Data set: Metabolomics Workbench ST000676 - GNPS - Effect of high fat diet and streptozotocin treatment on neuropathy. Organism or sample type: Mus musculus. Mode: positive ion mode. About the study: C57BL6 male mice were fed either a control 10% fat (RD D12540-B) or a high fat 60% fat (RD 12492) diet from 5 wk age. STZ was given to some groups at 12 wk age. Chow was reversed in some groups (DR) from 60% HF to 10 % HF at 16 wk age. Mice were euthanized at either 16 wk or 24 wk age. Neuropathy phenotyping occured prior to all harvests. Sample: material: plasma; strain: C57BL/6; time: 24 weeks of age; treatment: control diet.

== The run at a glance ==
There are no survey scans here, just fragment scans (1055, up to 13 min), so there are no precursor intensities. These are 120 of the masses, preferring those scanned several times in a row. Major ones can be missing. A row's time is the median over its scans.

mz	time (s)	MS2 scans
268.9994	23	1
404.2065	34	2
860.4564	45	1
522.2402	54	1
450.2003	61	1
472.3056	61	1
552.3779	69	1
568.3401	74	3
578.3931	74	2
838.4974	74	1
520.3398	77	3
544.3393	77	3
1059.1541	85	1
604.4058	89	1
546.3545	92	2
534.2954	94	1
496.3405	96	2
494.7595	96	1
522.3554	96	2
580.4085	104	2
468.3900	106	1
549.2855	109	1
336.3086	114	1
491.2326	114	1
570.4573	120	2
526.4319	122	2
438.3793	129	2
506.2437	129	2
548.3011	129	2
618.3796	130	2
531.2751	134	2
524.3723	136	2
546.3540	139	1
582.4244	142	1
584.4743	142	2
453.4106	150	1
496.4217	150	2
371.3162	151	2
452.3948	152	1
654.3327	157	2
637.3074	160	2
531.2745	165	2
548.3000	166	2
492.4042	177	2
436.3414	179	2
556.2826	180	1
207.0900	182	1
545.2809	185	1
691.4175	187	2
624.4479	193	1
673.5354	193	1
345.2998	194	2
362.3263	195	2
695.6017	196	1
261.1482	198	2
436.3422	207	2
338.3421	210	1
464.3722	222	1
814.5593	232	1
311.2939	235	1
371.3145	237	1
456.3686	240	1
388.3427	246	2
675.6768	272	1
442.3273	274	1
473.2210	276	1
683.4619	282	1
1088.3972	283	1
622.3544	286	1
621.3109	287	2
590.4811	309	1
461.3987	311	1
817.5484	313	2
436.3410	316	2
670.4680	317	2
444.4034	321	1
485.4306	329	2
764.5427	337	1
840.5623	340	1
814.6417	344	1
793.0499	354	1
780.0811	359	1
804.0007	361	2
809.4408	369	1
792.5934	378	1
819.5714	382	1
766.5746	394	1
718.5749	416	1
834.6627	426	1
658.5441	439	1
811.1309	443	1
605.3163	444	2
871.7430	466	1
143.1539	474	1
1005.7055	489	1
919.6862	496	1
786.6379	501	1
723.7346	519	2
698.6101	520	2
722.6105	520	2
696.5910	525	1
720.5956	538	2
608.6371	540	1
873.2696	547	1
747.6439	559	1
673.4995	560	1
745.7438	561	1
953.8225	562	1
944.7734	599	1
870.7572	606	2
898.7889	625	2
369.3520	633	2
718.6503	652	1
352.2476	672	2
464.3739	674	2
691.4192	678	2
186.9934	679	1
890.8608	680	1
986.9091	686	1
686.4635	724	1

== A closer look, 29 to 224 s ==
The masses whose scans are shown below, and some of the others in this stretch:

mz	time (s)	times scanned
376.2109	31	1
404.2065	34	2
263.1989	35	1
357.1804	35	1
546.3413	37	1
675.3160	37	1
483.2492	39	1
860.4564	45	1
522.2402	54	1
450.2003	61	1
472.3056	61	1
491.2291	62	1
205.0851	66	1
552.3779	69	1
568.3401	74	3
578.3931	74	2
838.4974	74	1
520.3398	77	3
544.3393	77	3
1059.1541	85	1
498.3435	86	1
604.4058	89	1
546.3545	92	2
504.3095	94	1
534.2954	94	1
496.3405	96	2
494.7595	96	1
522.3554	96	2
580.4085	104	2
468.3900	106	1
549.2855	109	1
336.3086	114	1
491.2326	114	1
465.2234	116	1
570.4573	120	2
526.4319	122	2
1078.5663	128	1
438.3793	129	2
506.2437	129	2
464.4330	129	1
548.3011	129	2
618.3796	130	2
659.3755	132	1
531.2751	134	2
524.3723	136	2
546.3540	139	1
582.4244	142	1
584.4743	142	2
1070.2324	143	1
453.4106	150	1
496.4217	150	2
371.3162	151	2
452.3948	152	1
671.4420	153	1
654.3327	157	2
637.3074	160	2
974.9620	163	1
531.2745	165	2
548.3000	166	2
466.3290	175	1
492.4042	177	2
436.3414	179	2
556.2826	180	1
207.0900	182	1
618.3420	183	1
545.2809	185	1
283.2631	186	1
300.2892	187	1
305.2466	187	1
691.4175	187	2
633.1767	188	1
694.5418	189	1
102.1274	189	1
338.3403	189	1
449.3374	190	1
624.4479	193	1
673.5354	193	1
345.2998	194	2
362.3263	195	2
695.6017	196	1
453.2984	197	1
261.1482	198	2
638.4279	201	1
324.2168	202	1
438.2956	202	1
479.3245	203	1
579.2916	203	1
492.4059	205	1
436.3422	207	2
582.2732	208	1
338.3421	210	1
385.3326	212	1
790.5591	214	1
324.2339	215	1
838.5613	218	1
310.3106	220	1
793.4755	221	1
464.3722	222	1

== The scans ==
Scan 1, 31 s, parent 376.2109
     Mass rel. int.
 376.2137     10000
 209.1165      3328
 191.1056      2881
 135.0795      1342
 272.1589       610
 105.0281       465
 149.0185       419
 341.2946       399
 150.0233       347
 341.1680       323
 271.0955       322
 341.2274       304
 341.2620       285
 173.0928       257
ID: The ion is C21H30NO5+.
Peaks: 135.0795: C9H11O+ | 191.1056: C12H15O2+ | 209.1165: C12H17O3+ | 376.2137: C21H30NO5+ precursor

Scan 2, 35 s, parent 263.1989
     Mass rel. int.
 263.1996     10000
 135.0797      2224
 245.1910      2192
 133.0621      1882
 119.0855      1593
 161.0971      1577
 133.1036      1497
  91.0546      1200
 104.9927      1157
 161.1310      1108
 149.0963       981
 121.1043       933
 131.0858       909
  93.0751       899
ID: Best ion formula, uncertain: C15H28NaO2+.

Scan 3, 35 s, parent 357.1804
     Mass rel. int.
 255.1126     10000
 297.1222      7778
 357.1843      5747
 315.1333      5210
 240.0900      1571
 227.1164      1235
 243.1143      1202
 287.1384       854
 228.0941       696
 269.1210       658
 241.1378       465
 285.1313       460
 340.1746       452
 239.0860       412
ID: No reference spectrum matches. Candidate ion formulas, none certain: C20H25N2O4+, score 0.31. Neutral losses: C3H6 to 315.1333.

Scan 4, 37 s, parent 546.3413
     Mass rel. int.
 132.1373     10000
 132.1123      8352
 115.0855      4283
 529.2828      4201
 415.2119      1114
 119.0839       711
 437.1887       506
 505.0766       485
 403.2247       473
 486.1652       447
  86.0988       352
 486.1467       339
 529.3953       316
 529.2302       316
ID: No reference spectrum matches. Formula: undetermined. By mass alone: 132.1373 C7H18NO+, 132.1123 C5H14N3O+, 115.0855 C5H11N2O+.

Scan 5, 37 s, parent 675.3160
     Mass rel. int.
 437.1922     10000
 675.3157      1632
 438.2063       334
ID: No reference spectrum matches. Candidate ion formulas, none certain: C37H48NaO10+, score 0.09.

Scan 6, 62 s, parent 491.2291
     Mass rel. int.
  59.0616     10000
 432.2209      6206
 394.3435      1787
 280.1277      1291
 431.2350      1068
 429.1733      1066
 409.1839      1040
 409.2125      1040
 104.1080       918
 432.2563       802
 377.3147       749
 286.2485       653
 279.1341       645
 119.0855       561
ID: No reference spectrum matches. Formula: undetermined. By mass alone: 119.0855 C9H11+, 104.1080 C5H14NO+.

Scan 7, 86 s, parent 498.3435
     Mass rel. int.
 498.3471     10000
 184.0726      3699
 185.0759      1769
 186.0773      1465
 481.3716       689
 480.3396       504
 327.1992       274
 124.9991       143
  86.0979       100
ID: Best ion formula, uncertain: C24H51NO7P+. The selected precursor is its M+2 isotope peak.

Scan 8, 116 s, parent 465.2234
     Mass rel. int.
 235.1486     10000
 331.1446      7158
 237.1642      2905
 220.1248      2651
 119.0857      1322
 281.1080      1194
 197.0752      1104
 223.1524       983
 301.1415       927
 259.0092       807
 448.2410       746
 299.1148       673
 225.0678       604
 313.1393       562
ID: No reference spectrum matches. Candidate ion formulas, none certain: C23H33N2O8+, score 0.14. By mass alone: 119.0857 C9H11+.

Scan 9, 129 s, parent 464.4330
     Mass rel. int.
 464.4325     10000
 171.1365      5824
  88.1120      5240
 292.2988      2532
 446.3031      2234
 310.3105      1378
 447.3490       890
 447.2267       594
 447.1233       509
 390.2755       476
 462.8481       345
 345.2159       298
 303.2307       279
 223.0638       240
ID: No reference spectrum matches. Formula: undetermined. By mass alone: 88.1120 C5H14N+.

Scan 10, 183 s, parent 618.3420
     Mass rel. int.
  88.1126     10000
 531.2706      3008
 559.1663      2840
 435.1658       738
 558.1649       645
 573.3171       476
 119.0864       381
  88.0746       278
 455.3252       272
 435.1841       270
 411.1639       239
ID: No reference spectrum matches. Candidate ion formulas, none certain: C30H53NO10P+, score 0.15. By mass alone: 88.1126 C5H14N+.

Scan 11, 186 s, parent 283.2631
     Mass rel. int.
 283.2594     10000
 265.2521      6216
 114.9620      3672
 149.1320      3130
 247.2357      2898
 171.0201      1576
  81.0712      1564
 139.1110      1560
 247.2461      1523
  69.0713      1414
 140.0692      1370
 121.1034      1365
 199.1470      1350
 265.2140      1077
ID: The ion is C18H35O2+.

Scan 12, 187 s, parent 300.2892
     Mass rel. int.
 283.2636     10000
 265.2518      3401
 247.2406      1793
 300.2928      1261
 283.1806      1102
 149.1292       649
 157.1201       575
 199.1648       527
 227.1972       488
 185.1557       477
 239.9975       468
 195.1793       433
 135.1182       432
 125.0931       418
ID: The ion is C18H38NO2+. This scan alone may not settle the call.
Peaks: 247.2406: C18H31+ | 265.2518: C18H33O+ | 283.2636: C18H35O2+

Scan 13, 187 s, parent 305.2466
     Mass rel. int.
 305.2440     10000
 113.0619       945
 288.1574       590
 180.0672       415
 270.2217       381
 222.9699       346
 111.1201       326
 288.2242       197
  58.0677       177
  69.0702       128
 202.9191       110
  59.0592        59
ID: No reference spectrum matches. Formula: undetermined. By mass alone: 69.0702 C5H9+, 59.0592 C2H7N2+.

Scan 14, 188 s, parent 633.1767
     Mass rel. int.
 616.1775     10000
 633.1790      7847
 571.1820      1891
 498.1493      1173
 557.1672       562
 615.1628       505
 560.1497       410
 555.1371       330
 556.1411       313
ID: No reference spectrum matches. Candidate ion formulas, none certain: C28H34NaO15+, score 0.11.

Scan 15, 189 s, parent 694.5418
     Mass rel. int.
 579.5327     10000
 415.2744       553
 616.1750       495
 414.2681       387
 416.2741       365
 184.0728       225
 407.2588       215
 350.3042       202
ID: The ion is C37H77NO8P+.

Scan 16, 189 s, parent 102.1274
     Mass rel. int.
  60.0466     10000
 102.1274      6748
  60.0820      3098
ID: Best ion formula, uncertain: C6H16N+.

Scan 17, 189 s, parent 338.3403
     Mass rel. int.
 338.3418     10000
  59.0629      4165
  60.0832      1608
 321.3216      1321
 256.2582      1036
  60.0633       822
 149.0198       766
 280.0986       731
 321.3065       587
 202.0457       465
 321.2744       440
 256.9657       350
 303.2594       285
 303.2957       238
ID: Best ion formula, uncertain: C22H44NO+. This scan alone may not settle the call.

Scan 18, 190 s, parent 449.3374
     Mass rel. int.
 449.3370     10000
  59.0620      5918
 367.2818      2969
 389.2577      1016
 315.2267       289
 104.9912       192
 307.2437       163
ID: Best ion formula, uncertain: C26H45N2O4+. This ion alone may not settle the call.

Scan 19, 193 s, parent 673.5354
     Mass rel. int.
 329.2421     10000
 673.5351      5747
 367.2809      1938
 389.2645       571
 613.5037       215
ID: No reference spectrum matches. Candidate ion formulas, none certain: C37H73N2O8+, score 0.09.

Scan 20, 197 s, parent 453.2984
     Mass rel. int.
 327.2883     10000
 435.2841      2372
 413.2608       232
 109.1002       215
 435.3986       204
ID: Ion C22H46O7P+, likely [M+H]+ of C22H45O7P; structure open.
Chance of each structure for C22H45O7P [M+H]+: 15% CCCCCCCCCCCCCCCCC(=O)OCC(O)COP(=O)(OC)OC (in silico) | 85% not listed
Peaks: 327.2883: C20H39O3+ | 435.2841: C22H44O6P+

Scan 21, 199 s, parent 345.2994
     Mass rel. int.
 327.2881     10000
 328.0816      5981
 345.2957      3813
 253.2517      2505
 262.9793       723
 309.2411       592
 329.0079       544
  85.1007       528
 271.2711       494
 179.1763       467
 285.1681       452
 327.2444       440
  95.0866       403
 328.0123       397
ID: A weak lead: MG 17:0, C20H40O4, [M+H]+.
Peaks: 85.1007: C6H13+ | 253.2517: C17H33O+ | 327.2881: C20H39O3+ | 345.2957: C20H41O4+ precursor

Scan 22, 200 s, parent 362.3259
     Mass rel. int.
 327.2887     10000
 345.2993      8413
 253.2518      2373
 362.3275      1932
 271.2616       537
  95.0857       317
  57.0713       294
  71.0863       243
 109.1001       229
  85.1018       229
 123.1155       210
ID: Elutes with scan 21, and together they fit one molecule, C20H40O4, as [M+H]+ there and [M+NH4]+ here. Likely the lipid MG 17:0 (C20H40O4, [M+NH4]+).
Peaks: 253.2518: C17H33O+ | 271.2616: C17H35O2+ | 327.2887: C20H39O3+ | 345.2993: C20H41O4+ | 362.3275: C20H44NO4+ precursor

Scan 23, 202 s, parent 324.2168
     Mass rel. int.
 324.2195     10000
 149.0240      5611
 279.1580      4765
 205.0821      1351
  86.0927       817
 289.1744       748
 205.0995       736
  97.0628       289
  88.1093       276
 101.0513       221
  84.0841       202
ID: Best ion formula, uncertain: C18H30NO4+. This scan alone may not settle the call.
Peaks: 149.0240: C8H5O3+ | 279.1580: C16H23O4+ | 324.2195: C18H30NO4+ precursor

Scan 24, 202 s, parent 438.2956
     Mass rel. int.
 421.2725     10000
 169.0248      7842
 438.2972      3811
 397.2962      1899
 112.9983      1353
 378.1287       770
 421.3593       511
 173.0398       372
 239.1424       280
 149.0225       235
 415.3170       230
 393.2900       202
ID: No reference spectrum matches. Candidate ion formulas, none certain: C21H45NO6P+, score 0.12.

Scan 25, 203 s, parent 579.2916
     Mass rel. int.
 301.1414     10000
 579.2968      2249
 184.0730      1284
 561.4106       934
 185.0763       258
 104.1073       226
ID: Best ion formula, uncertain: C32H44NaO8+. This scan alone may not settle the call.

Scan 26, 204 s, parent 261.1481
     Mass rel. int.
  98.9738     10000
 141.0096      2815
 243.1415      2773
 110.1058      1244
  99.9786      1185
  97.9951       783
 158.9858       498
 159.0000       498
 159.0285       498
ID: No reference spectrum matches. Candidate ion formulas, none certain: C11H22ClN4O+, score 0.09.

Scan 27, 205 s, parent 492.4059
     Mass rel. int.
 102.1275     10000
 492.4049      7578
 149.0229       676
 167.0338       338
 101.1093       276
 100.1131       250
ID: Best ion formula, uncertain: C30H54NO4+.
Peaks: 149.0229: C8H5O3+ | 492.4049: C30H54NO4+ precursor

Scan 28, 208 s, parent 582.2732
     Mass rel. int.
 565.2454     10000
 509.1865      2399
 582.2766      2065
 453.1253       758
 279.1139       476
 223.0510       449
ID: Best ion formula, uncertain: C29H46NO7P2+.
Peaks: 223.0510: C11H12O3P+ | 279.1139: C15H20O3P+ | 453.1253: C21H27O7P2+ | 509.1865: C25H35O7P2+ | 565.2454: C29H43O7P2+ | 582.2766: C29H46NO7P2+ precursor

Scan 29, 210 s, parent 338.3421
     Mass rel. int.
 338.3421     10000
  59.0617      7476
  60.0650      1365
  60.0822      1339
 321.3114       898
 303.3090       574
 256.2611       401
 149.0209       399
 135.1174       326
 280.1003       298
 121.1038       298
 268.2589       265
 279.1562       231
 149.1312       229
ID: The ion is C22H44NO+. This scan alone may not settle the call.

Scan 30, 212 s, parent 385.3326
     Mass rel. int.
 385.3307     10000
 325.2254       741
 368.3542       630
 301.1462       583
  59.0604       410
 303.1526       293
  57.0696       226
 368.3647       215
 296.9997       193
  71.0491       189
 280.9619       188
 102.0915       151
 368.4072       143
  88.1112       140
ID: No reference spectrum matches. Formula: undetermined. By mass alone: 88.1112 C5H14N+, 59.0604 C2H7N2+, 57.0696 C4H9+.

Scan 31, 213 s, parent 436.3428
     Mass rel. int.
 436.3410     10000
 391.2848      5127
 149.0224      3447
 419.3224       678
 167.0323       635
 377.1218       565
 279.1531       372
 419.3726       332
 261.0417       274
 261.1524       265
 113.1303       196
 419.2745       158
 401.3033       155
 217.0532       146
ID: Ion C26H46NO4+, likely [M+NH4]+ of C26H42O4; structure open. Likely class: Benzene and substituted derivatives. This scan alone may not settle the call.
Peaks: 149.0224: C8H5O3+ | 167.0323: C8H7O4+ | 391.2848: C24H39O4+ | 436.3410: C26H46NO4+ precursor

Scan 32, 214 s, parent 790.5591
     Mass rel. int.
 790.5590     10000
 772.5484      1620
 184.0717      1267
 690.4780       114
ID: Ion C42H81NO10P+, likely [M+H]+ of C42H80NO10P; structure open.
Peaks: 184.0717: C5H15NO4P+ | 772.5484: C42H79NO9P+ | 790.5590: C42H81NO10P+ precursor

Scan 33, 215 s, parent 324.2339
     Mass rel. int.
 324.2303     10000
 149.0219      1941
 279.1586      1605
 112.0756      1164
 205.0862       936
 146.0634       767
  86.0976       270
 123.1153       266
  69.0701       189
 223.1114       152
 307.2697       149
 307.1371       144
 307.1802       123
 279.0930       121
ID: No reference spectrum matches. Formula: undetermined. By mass alone: 69.0701 C5H9+.

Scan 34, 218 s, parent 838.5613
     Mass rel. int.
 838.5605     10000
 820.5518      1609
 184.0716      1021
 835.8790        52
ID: Ion C46H81NO10P+, likely [M+H]+ of C46H80NO10P; structure open.
Peaks: 184.0716: C5H15NO4P+ | 820.5518: C46H79NO9P+ | 838.5605: C46H81NO10P+ precursor

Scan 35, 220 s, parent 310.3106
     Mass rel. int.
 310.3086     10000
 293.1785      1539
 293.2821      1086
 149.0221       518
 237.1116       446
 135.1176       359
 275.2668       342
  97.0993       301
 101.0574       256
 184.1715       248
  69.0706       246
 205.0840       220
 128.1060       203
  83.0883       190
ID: Best ion formula, uncertain: C20H40NO+.

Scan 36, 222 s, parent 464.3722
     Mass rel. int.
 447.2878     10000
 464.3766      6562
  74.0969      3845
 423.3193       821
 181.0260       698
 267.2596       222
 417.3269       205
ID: Best ion formula, uncertain: C28H50NO4+. This scan alone may not settle the call.

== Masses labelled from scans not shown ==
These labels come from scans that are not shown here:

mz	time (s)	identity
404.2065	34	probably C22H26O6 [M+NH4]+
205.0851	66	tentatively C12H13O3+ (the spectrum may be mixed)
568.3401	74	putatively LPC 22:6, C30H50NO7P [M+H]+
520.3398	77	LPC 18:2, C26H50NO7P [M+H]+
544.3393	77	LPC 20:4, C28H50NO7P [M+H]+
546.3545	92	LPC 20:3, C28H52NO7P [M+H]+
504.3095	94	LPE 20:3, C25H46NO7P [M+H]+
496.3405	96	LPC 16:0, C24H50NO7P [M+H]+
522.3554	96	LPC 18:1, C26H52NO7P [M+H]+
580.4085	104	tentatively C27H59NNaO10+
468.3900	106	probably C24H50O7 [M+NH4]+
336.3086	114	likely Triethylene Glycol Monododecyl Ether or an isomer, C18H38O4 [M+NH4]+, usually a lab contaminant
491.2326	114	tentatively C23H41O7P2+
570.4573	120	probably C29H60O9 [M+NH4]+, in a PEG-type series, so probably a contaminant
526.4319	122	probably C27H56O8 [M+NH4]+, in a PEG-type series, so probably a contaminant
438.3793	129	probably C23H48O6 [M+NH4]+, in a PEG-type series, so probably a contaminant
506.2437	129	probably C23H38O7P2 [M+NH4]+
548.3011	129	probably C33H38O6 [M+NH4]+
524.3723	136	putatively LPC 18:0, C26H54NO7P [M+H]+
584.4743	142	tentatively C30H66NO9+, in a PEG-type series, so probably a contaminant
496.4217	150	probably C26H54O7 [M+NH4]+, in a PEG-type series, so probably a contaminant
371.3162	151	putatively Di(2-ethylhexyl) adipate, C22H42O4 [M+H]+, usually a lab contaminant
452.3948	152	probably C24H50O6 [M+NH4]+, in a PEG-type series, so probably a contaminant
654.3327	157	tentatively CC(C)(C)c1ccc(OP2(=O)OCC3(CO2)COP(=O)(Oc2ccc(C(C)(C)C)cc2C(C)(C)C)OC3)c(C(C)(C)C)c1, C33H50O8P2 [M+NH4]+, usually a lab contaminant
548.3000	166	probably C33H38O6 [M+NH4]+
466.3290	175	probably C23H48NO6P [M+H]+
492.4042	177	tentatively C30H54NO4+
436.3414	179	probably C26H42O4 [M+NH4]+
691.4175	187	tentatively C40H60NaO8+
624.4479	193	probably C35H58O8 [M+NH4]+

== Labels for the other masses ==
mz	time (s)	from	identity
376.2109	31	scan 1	C21H30NO5+
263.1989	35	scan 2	tentatively C15H28NaO2+
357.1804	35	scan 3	unlabelled
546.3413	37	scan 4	unlabelled
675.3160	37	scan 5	unlabelled
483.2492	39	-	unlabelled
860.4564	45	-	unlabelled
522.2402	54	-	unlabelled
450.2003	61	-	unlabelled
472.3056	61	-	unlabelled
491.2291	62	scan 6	unlabelled
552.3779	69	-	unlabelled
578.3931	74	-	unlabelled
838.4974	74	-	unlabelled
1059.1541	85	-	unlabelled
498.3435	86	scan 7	perhaps an isotope peak of C24H51NO7P+
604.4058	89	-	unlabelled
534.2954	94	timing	probably [M+K]+ of the molecule that gives 496.3405 (LPC 16:0)
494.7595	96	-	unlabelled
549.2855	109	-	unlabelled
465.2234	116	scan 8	unlabelled
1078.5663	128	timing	probably [2M+NH4]+ of the molecule that gives 548.3011 (C33H38O6)
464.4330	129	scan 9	unlabelled
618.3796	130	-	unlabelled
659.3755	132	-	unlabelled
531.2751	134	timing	probably [M+H]+ of the molecule that gives 548.3011 (C33H38O6)
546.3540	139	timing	probably [M+Na]+ of the molecule that gives 524.3723 (putatively LPC 18:0)
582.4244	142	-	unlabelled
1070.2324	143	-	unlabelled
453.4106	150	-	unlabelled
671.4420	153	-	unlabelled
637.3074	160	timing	probably [M+H]+ of the molecule that gives 654.3327 (C33H50O8P2), usually a lab contaminant
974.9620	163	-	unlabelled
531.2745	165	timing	probably [M+H]+ of the molecule that gives 548.3000 (C33H38O6)
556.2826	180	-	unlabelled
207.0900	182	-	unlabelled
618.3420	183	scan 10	unlabelled
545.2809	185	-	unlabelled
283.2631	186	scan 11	probably C18H35O2+
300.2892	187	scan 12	probably C18H38NO2+
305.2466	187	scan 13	unlabelled
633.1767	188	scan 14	unlabelled
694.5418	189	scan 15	probably C37H77NO8P+
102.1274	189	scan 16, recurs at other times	tentatively C6H16N+ (perhaps background, or a peak's tail)
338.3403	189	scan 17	tentatively C22H44NO+
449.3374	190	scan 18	tentatively C26H45N2O4+
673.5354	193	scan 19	unlabelled
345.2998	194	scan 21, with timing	probably [M+H]+ of the molecule that gives 362.3263 (likely MG 17:0)
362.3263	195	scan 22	likely MG 17:0, C20H40O4 [M+NH4]+
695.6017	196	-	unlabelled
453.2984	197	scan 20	probably C22H45O7P [M+H]+
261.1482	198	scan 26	unlabelled
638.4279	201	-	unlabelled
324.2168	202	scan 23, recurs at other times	tentatively C18H30NO4+ (perhaps background, or a peak's tail)
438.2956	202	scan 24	unlabelled
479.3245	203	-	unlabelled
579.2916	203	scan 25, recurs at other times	tentatively C32H44NaO8+ (perhaps background, or a peak's tail)
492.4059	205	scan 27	tentatively C30H54NO4+
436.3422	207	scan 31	probably C26H42O4 [M+NH4]+
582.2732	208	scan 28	tentatively C29H46NO7P2+
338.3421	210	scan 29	probably C22H44NO+
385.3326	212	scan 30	unlabelled
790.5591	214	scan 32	probably C42H80NO10P [M+H]+
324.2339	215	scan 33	unlabelled
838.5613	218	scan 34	probably C46H80NO10P [M+H]+
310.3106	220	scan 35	tentatively C20H40NO+
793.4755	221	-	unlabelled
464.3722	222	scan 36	tentatively C28H50NO4+

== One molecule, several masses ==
- At 96 s, 2 masses probably come from one molecule, LPC 16:0 (C24H50NO7P): 496.3405 [M+H]+ and 534.2954 [M+K]+.
- At 129 s, 3 masses probably come from one molecule, C33H38O6: 548.3011 [M+NH4]+, 531.2751 [M+H]+ and 1078.5663 [2M+NH4]+.
- At 136 s, 2 masses probably come from one molecule, putatively LPC 18:0 (C26H54NO7P): 524.3723 [M+H]+ and 546.3540 [M+Na]+.
- At 157 s, 2 masses probably come from one molecule, tentatively CC(C)(C)c1ccc(OP2(=O)OCC3(CO2)COP(=O)(Oc2ccc(C(C)(C)C)cc2C(C)(C)C)OC3)c(C(C)(C)C)c1 (C33H50O8P2), usually a lab contaminant: 654.3327 [M+NH4]+ and 637.3074 [M+H]+.
- At 166 s, 2 masses probably come from one molecule, C33H38O6: 548.3000 [M+NH4]+ and 531.2745 [M+H]+.
- At 195 s, 2 masses probably come from one molecule, likely MG 17:0 (C20H40O4): 362.3263 [M+NH4]+ and 345.2998 [M+H]+.